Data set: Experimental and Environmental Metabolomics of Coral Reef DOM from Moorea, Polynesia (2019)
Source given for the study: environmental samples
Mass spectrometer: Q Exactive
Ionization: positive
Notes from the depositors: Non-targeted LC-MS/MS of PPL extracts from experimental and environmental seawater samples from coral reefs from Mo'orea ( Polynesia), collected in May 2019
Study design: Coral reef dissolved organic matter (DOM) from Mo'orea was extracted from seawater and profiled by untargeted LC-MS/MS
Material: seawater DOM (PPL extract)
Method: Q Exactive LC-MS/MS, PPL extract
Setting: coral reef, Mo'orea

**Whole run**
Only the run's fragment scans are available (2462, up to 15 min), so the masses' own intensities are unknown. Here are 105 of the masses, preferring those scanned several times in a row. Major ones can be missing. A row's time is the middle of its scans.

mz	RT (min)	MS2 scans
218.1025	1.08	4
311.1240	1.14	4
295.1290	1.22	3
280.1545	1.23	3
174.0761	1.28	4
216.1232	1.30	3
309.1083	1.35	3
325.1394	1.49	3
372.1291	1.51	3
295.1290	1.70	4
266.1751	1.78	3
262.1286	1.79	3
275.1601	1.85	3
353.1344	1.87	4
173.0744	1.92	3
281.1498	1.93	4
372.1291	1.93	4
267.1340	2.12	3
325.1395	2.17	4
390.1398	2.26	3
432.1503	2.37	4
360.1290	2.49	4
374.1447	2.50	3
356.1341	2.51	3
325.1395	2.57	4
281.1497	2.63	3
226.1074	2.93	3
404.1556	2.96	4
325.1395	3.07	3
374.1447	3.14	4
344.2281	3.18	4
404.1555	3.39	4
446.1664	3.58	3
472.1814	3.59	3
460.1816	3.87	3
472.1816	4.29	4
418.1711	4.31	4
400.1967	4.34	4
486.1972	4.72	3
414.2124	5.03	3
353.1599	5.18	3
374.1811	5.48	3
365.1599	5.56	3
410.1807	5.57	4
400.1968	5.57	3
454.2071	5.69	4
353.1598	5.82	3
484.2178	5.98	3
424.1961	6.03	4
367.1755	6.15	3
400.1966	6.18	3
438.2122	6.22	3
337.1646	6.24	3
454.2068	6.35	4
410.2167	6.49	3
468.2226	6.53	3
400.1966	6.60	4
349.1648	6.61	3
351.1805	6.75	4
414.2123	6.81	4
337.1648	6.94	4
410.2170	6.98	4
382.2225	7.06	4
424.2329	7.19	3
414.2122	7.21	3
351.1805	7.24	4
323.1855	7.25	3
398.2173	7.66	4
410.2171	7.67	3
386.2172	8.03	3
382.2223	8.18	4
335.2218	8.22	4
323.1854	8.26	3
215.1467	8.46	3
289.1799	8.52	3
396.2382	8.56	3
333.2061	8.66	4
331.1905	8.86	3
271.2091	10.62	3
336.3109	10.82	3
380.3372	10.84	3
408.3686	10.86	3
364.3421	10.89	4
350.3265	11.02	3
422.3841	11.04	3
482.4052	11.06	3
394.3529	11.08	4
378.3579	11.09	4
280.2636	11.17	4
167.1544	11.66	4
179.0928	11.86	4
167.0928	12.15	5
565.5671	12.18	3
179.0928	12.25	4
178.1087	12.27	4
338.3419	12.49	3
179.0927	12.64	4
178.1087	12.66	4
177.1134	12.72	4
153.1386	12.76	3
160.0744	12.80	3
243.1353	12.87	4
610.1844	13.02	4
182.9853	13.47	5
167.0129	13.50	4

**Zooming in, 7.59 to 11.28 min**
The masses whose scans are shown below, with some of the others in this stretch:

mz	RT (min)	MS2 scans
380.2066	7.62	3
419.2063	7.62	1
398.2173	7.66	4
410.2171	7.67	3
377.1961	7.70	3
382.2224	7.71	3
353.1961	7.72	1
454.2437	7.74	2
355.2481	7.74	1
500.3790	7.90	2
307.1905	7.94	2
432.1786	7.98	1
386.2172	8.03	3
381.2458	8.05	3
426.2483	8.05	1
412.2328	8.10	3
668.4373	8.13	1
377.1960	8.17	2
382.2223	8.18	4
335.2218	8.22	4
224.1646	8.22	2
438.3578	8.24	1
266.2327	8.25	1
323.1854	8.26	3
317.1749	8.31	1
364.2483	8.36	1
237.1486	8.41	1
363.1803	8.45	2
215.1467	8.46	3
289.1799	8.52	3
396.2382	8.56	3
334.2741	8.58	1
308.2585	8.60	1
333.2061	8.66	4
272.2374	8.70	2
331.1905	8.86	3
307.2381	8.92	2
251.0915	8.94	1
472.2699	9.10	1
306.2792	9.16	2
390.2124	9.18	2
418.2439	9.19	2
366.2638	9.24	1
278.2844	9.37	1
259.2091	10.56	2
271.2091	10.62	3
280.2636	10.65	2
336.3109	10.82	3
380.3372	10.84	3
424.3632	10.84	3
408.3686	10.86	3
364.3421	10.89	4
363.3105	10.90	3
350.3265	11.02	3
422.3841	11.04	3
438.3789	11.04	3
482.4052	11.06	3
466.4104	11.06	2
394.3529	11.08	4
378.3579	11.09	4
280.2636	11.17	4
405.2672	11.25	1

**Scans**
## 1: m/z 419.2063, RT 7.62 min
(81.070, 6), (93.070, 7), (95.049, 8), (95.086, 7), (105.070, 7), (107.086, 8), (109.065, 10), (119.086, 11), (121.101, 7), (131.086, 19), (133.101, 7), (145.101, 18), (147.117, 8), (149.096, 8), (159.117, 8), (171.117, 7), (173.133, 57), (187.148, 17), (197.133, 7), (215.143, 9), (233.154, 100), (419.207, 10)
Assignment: The ion is C23H31O7+.
Fragment ions: 81.070: C6H9+ | 93.070: C7H9+ | 95.049: C6H7O+ | 95.086: C7H11+ | 105.070: C8H9+ | 107.086: C8H11+ | 109.065: C7H9O+ | 119.086: C9H11+ | 121.101: C9H13+ | 131.086: C10H11+ | 133.101: C10H13+ | 145.101: C11H13+ | 147.117: C11H15+ | 149.096: C10H13O+ | 159.117: C12H15+ | 171.117: C13H15+ | 173.133: C13H17+ | 187.148: C14H19+ | 197.133: C15H17+ | 215.143: C15H19O+ | 233.154: C15H21O2+ | 419.207: C23H31O7+ (precursor)

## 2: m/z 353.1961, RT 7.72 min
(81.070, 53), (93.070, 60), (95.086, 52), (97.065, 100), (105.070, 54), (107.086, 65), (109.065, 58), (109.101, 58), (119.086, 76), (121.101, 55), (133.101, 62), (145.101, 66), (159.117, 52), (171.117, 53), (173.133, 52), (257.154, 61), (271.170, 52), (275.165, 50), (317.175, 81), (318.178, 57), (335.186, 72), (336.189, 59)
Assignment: The ion is C19H29O6+.
Fragment ions: 81.070: C6H9+ | 93.070: C7H9+ | 95.086: C7H11+ | 97.065: C6H9O+ | 105.070: C8H9+ | 107.086: C8H11+ | 109.065: C7H9O+ | 109.101: C8H13+ | 119.086: C9H11+ | 121.101: C9H13+ | 133.101: C10H13+ | 145.101: C11H13+ | 159.117: C12H15+ | 171.117: C13H15+ | 173.133: C13H17+ | 257.154: C17H21O2+ | 271.170: C18H23O2+ | 275.165: C17H23O3+ (C2H6O3 lost) | 317.175: C19H25O4+ (2 H2O lost) | 335.186: C19H27O5+ (H2O lost)

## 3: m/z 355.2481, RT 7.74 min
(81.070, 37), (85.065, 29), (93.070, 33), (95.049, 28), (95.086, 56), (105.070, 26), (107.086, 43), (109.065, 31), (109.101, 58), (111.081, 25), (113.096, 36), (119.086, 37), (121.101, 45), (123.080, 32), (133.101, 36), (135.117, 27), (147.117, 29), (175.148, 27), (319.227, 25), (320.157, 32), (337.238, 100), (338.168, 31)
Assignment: The ion is C20H35O5+.
Fragment ions: 81.070: C6H9+ | 85.065: C5H9O+ | 93.070: C7H9+ | 95.049: C6H7O+ | 95.086: C7H11+ | 105.070: C8H9+ | 107.086: C8H11+ | 109.065: C7H9O+ | 109.101: C8H13+ | 111.081: C7H11O+ | 113.096: C7H13O+ | 119.086: C9H11+ | 121.101: C9H13+ | 123.080: C8H11O+ | 133.101: C10H13+ | 135.117: C10H15+ | 147.117: C11H15+ | 175.148: C13H19+ | 319.227: C20H31O3+ (2 H2O lost) | 337.238: C20H33O4+ (H2O lost)

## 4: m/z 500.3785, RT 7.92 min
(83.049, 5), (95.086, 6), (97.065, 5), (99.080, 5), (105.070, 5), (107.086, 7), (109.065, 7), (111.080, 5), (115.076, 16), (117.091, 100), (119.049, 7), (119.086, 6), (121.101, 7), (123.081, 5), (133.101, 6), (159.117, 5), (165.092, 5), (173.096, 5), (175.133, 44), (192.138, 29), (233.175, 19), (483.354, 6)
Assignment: The ion is C24H54NO9+. Likely class: Organooxygen compounds.
Fragment ions: 83.049: C5H7O+ | 95.086: C7H11+ | 97.065: C6H9O+ | 99.080: C6H11O+ | 105.070: C8H9+ | 107.086: C8H11+ | 109.065: C7H9O+ | 111.080: C7H11O+ | 115.076: C6H11O2+ | 117.091: C6H13O2+ | 119.049: C8H7O+ | 119.086: C9H11+ | 121.101: C9H13+ | 123.081: C8H11O+ | 133.101: C10H13+ | 159.117: C12H15+ | 165.092: C10H13O2+ | 173.096: C12H13O+ | 175.133: C9H19O3+ | 192.138: C12H18NO+ | 233.175: C12H25O4+ | 483.354: C24H51O9+ (NH3 lost)

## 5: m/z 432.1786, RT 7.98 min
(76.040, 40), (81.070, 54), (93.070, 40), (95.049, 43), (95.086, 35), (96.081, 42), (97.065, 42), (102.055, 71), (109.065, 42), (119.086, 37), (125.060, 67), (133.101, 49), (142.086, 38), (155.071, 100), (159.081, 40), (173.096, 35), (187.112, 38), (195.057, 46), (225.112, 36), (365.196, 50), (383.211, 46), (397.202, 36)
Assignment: Candidate ion formulas, none certain: C19H31NO8P+ 0.84; C20H31ClNO7+ 0.08. Under C19H31NO8P+: fragment formulas: 225.112 C12H17O4+, 187.112 C13H15O+, 173.096 C12H13O+, 159.081 C11H11O+, 155.071 C8H11O3+, 142.086 C7H12NO2+, 133.101 C10H13+, 125.060 C7H9O2+, 119.086 C9H11+, 109.065 C7H9O+, 102.055 C4H8NO2+, 97.065 C6H9O+, 96.081 C6H10N+, 95.086 C7H11+, 95.049 C6H7O+, 93.070 C7H9+, 81.070 C6H9+, 76.040 C2H6NO2+.

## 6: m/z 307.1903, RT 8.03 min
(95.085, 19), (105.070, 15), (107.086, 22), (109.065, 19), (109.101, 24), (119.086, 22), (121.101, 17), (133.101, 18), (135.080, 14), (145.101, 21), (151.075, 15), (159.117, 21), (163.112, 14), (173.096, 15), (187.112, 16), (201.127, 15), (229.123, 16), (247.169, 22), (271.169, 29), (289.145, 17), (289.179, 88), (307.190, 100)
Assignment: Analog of parthenolide (C=C1C(=O)OC2C1CCC(C)=CCCC1(C)OC21); mass difference +58.0419, +C3H6O. Formula C18H26O4, [M+H]+. The scaffold is a hypothesis.
Fragment ions: 95.085: C7H11+ | 105.070: C8H9+ | 107.086: C8H11+ | 109.065: C7H9O+ | 109.101: C8H13+ | 119.086: C9H11+ | 121.101: C9H13+ | 133.101: C10H13+ | 145.101: C11H13+ | 151.075: C9H11O2+ | 159.117: C12H15+ | 163.112: C11H15O+ | 173.096: C12H13O+ | 187.112: C13H15O+ | 201.127: C14H17O+ | 229.123: C15H17O2+ | 247.169: C16H23O2+ (C2H4O2 lost) | 271.169: C18H23O2+ (2 H2O lost) | 289.179: C18H25O3+ (H2O lost) | 307.190: C18H27O4+ (precursor)

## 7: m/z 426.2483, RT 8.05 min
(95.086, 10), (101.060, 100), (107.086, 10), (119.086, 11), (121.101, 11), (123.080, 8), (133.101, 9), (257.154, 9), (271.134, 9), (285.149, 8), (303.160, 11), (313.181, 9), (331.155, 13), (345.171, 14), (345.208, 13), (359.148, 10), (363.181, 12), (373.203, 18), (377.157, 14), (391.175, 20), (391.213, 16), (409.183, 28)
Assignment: Ion C22H36NO7+, likely [M+NH4]+ of C22H32O7; structure open.
Fragment ions: 95.086: C7H11+ | 101.060: C5H9O2+ | 107.086: C8H11+ | 119.086: C9H11+ | 121.101: C9H13+ | 123.080: C8H11O+ | 133.101: C10H13+ | 313.181: C20H25O3+ | 331.155: C19H23O5+ | 345.171: C20H25O5+ | 363.181: C20H27O6+

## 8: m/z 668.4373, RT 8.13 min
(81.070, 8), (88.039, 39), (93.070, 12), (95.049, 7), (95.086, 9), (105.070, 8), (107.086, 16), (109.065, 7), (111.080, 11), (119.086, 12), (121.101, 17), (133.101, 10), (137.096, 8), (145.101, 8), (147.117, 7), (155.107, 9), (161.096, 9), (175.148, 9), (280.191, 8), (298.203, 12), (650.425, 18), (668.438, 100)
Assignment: The ion is C36H62NO10+.
Fragment ions: 81.070: C6H9+ | 88.039: C3H6NO2+ | 93.070: C7H9+ | 95.049: C6H7O+ | 95.086: C7H11+ | 105.070: C8H9+ | 107.086: C8H11+ | 109.065: C7H9O+ | 111.080: C7H11O+ | 119.086: C9H11+ | 121.101: C9H13+ | 133.101: C10H13+ | 137.096: C9H13O+ | 145.101: C11H13+ | 147.117: C11H15+ | 155.107: C9H15O2+ | 161.096: C11H13O+ | 175.148: C13H19+ | 280.191: C16H26NO3+ | 650.425: C36H60NO9+ (H2O lost) | 668.438: C36H62NO10+ (precursor)

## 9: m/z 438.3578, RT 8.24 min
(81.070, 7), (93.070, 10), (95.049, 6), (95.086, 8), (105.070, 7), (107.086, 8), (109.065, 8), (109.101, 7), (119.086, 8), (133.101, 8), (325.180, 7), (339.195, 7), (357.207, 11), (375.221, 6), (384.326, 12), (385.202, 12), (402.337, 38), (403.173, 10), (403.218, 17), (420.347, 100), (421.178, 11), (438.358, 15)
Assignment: Ion C26H48NO4+, likely [M+H]+ of C26H47NO4; structure open.
Fragment ions: 81.070: C6H9+ | 93.070: C7H9+ | 95.049: C6H7O+ | 95.086: C7H11+ | 105.070: C8H9+ | 107.086: C8H11+ | 109.065: C7H9O+ | 109.101: C8H13+ | 119.086: C9H11+ | 133.101: C10H13+ | 384.326: C26H42NO+ (3 H2O lost) | 402.337: C26H44NO2+ (2 H2O lost) | 420.347: C26H46NO3+ (H2O lost) | 438.358: C26H48NO4+ (precursor)

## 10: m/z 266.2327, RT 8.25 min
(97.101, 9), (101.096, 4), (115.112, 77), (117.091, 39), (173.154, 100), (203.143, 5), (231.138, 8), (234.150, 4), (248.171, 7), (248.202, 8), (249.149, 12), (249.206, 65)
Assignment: Ion C13H32NO4+, likely [M+NH4]+ of C13H28O4; structure open. Likely class: Organooxygen compounds.
Fragment ions: 97.101: C7H13+ | 101.096: C6H13O+ | 115.112: C7H15O+ | 117.091: C6H13O2+ | 173.154: C10H21O2+ | 249.206: C13H29O4+ (NH3 lost)

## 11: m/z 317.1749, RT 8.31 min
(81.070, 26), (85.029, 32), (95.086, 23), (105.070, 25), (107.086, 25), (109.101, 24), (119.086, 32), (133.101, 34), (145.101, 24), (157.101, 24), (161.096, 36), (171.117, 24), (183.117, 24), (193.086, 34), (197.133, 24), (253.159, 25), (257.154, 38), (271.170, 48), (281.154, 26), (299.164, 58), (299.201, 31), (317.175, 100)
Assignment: The ion is C19H25O4+.
Fragment ions: 81.070: C6H9+ | 85.029: C4H5O2+ | 95.086: C7H11+ | 105.070: C8H9+ | 107.086: C8H11+ | 109.101: C8H13+ | 119.086: C9H11+ | 133.101: C10H13+ | 145.101: C11H13+ | 157.101: C12H13+ | 161.096: C11H13O+ | 171.117: C13H15+ | 183.117: C14H15+ | 193.086: C11H13O3+ | 197.133: C15H17+ | 253.159: C18H21O+ (CH2O2 + H2O lost) | 257.154: C17H21O2+ (C2H4O2 lost) | 271.170: C18H23O2+ (CH2O2 lost) | 281.154: C19H21O2+ (2 H2O lost) | 299.164: C19H23O3+ (H2O lost) | 317.175: C19H25O4+ (precursor)

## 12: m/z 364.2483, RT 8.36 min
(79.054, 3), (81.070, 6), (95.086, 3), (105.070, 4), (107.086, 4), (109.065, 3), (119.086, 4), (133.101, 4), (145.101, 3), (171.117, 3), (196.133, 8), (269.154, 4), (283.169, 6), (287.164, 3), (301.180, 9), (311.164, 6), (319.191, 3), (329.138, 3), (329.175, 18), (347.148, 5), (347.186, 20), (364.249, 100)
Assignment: Neutral losses: C2H7N to 319.191. Fragments with one fitting formula: 171.117 C13H15+, 145.101 C11H13+, 133.101 C10H13+, 119.086 C9H11+, 109.065 C7H9O+, 107.086 C8H11+, 105.070 C8H9+, 95.086 C7H11+, 81.070 C6H9+, 79.054 C6H7+.

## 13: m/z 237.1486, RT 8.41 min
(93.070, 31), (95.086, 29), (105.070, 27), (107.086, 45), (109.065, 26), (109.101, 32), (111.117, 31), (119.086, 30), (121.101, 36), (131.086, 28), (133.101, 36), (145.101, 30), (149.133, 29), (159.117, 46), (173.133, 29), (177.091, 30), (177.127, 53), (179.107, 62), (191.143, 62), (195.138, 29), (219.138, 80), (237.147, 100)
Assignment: Level 3: related to the [M+H]+ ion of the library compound, CC1=C(CCC(C)CC(=O)O)C2(C)CCCC(C)(C)C2C(=O)C1, with -C6H12 (-84.0939 Da). Likely C14H20O3, observed as [M+H]+. The link is tentative.
Fragment ions: 93.070: C7H9+ | 95.086: C7H11+ | 105.070: C8H9+ | 107.086: C8H11+ | 109.065: C7H9O+ | 109.101: C8H13+ | 111.117: C8H15+ | 119.086: C9H11+ | 121.101: C9H13+ | 131.086: C10H11+ | 133.101: C10H13+ | 145.101: C11H13+ (C3H8O3 lost) | 149.133: C11H17+ (C3H4O3 lost) | 159.117: C12H15+ (C2H6O3 lost) | 173.133: C13H17+ (CH2O2 + H2O lost) | 177.127: C12H17O+ (C2H4O2 lost) | 179.107: C11H15O2+ (C3H6O lost) | 191.143: C13H19O+ (CH2O2 lost) | 219.138: C14H19O2+ (H2O lost) | 237.147: C14H21O3+ (precursor)

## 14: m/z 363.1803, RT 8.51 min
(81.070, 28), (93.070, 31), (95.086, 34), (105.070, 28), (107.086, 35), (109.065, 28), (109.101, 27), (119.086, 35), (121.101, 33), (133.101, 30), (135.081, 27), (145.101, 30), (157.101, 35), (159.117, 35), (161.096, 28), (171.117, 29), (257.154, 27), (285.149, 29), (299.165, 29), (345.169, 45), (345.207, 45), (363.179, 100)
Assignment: Ion C20H27O6+, likely [M+H]+ of C20H26O6; structure open.
Fragment ions: 81.070: C6H9+ | 93.070: C7H9+ | 95.086: C7H11+ | 105.070: C8H9+ | 107.086: C8H11+ | 109.065: C7H9O+ | 109.101: C8H13+ | 119.086: C9H11+ | 121.101: C9H13+ | 133.101: C10H13+ | 135.081: C9H11O+ | 145.101: C11H13+ | 157.101: C12H13+ | 159.117: C12H15+ | 161.096: C11H13O+ | 171.117: C13H15+ | 257.154: C17H21O2+ | 285.149: C18H21O3+ (C2H6O3 lost) | 299.165: C19H23O3+ (CH2O2 + H2O lost) | 345.169: C20H25O5+ (H2O lost) | 363.179: C20H27O6+ (precursor)

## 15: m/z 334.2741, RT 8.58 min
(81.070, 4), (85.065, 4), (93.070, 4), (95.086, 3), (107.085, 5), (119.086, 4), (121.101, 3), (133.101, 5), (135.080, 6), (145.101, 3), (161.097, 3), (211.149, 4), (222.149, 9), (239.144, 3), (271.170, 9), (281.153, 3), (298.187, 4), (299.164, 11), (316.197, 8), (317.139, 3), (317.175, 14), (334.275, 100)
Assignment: Ion C21H36NO2+, likely [M+H]+ of C21H35NO2; structure open. A better scan would help confirm this.
Fragment ions: 81.070: C6H9+ | 85.065: C5H9O+ | 93.070: C7H9+ | 95.086: C7H11+ | 107.085: C8H11+ | 119.086: C9H11+ | 121.101: C9H13+ | 133.101: C10H13+ | 135.080: C9H11O+ | 145.101: C11H13+ | 161.097: C11H13O+ | 222.149: C13H20NO2+ | 334.275: C21H36NO2+ (precursor)

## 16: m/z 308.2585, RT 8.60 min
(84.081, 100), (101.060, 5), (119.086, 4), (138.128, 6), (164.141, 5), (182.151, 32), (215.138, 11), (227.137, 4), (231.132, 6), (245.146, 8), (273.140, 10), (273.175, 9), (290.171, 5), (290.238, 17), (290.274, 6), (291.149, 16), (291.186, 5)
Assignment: Ion C19H34NO2+, likely [M+H]+ of C19H33NO2; structure open.
Fragment ions: 84.081: C5H10N+ | 101.060: C5H9O2+ | 119.086: C9H11+ | 138.128: C9H16N+

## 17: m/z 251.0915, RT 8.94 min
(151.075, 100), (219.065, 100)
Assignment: [M+H]+ of C13H14O5; a weak lead is Dimethyl (p-methoxybenzylidene)malonate, COC(=O)C(=Cc1ccc(OC)cc1)C(=O)OC or something close to it.
Possible structures for C13H14O5 [M+H]+ (probability): Dimethyl (p-methoxybenzylidene)malonate, COC(=O)C(=Cc1ccc(OC)cc1)C(=O)OC: 0.30 | not listed: 0.70
Fragment ions: 151.075: C9H11O2+ | 219.065: C12H11O4+ (CH4O lost)

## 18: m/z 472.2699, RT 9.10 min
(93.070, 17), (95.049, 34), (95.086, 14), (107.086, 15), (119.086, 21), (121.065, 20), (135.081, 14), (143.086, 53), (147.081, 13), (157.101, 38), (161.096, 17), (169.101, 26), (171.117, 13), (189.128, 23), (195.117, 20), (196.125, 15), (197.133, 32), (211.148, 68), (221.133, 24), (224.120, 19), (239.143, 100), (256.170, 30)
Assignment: Tentative composition C27H38NO6+.
Fragment ions: 93.070: C7H9+ | 95.049: C6H7O+ | 95.086: C7H11+ | 107.086: C8H11+ | 119.086: C9H11+ | 121.065: C8H9O+ | 135.081: C9H11O+ | 143.086: C11H11+ | 147.081: C10H11O+ | 157.101: C12H13+ | 161.096: C11H13O+ | 169.101: C13H13+ | 171.117: C13H15+ | 189.128: C13H17O+ | 195.117: C15H15+ | 196.125: C15H16+• | 197.133: C15H17+ | 211.148: C16H19+ | 221.133: C17H17+ | 224.120: C16H16O+• | 239.143: C17H19O+ | 256.170: C17H22NO+

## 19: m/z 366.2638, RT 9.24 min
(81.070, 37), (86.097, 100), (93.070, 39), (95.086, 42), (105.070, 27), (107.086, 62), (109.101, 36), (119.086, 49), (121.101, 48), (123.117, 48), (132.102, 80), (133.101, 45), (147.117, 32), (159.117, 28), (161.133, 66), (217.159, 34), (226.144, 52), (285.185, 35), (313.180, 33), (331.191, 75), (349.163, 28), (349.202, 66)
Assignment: Ion C21H36NO4+, likely [M+H]+ of C21H35NO4; structure open.
Fragment ions: 81.070: C6H9+ | 86.097: C5H12N+ | 93.070: C7H9+ | 95.086: C7H11+ | 105.070: C8H9+ | 107.086: C8H11+ | 109.101: C8H13+ | 119.086: C9H11+ | 121.101: C9H13+ | 123.117: C9H15+ | 132.102: C6H14NO2+ | 133.101: C10H13+ | 147.117: C11H15+ | 159.117: C12H15+ | 161.133: C12H17+ | 217.159: C15H21O+ | 226.144: C12H20NO3+ | 285.185: C19H25O2+

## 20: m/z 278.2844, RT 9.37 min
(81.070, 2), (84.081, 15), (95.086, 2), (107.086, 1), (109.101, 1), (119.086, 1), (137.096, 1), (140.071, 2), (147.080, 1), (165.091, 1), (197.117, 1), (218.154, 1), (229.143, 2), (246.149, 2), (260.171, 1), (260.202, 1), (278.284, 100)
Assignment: Ion C19H36N+, likely [M+H]+ of C19H35N; structure open.
Fragment ions: 81.070: C6H9+ | 84.081: C5H10N+ | 95.086: C7H11+ | 107.086: C8H11+ | 109.101: C8H13+ | 119.086: C9H11+ | 278.284: C19H36N+ (precursor)

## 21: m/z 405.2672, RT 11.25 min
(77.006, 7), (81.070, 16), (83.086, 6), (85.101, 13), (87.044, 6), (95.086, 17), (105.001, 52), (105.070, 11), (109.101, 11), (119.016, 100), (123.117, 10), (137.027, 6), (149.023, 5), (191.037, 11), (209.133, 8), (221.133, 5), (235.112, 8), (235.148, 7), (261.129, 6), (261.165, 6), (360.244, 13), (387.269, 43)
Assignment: Fragments with one fitting formula: 123.117 C9H15+, 109.101 C8H13+, 105.070 C8H9+, 95.086 C7H11+, 87.044 C4H7O2+, 85.101 C6H13+, 83.086 C6H11+, 81.070 C6H9+.

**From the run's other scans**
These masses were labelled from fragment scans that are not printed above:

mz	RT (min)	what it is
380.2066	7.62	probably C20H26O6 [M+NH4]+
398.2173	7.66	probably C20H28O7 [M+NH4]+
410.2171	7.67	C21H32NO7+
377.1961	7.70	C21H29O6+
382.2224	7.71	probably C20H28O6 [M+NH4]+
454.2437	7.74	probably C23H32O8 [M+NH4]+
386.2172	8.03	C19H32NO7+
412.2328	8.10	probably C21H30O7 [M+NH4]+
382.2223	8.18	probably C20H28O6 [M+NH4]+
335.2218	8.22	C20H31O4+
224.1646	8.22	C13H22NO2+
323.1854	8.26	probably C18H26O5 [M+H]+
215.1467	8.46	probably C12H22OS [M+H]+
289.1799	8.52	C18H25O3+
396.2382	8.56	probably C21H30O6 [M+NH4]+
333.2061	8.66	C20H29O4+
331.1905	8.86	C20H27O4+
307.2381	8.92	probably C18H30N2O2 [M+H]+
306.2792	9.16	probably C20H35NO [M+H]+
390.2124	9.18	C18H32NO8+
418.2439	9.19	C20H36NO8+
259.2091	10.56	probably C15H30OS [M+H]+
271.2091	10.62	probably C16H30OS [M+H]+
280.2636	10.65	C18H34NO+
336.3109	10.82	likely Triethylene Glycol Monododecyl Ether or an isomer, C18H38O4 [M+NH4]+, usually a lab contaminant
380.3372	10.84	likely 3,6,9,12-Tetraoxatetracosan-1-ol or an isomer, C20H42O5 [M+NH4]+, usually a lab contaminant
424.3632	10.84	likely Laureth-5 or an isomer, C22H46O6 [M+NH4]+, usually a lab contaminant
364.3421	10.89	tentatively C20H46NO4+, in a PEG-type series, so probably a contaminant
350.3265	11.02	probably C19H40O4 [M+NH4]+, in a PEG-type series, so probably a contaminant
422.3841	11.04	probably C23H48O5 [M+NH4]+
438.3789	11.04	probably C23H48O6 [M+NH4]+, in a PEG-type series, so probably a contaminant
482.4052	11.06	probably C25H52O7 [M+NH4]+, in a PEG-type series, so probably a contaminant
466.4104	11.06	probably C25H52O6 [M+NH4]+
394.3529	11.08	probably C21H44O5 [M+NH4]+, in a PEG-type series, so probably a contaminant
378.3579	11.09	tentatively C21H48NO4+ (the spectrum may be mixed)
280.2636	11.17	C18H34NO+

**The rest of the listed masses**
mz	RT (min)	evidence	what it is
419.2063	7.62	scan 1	C23H31O7+
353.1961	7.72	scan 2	C19H29O6+
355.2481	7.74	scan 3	C20H35O5+
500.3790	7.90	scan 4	C24H54NO9+
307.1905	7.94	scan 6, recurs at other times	probably C18H26O4 [M+H]+ (perhaps background, or a peak's tail)
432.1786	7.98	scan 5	unknown
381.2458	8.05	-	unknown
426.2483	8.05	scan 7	probably C22H32O7 [M+NH4]+
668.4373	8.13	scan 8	C36H62NO10+
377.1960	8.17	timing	probably [M+H-H2O]+ of the molecule that gives 412.2328 (C21H30O7)
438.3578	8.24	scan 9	probably C26H47NO4 [M+H]+
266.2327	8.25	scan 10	probably C13H28O4 [M+NH4]+
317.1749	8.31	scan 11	C19H25O4+
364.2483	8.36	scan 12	unknown
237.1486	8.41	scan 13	probably C14H20O3 [M+H]+
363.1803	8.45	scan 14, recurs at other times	probably C20H26O6 [M+H]+ (perhaps background, or a peak's tail)
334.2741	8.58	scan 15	probably C21H35NO2 [M+H]+
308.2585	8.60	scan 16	probably C19H33NO2 [M+H]+
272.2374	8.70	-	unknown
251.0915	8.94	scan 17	tentatively Dimethyl (p-methoxybenzylidene)malonate or an isomer, C13H14O5 [M+H]+
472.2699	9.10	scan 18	tentatively C27H38NO6+
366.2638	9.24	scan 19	probably C21H35NO4 [M+H]+
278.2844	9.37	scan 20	probably C19H35N [M+H]+
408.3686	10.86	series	likely a PEG-type polymer or detergent, in a series 44.026 Da apart in neutral mass
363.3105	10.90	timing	probably [M+H]+ of the molecule that gives 380.3372 (likely 3,6,9,12-Tetraoxatetracosan-1-ol or an isomer), usually a lab contaminant
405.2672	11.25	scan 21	unknown

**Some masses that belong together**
- At 8.10 min, 2 masses probably come from one molecule, C21H30O7: 412.2328 [M+NH4]+ and 377.1960 [M+H-H2O]+.
- At 10.84 min, 2 masses probably come from one molecule, likely 3,6,9,12-Tetraoxatetracosan-1-ol or an isomer (C20H42O5), usually a lab contaminant: 380.3372 [M+NH4]+ and 363.3105 [M+H]+.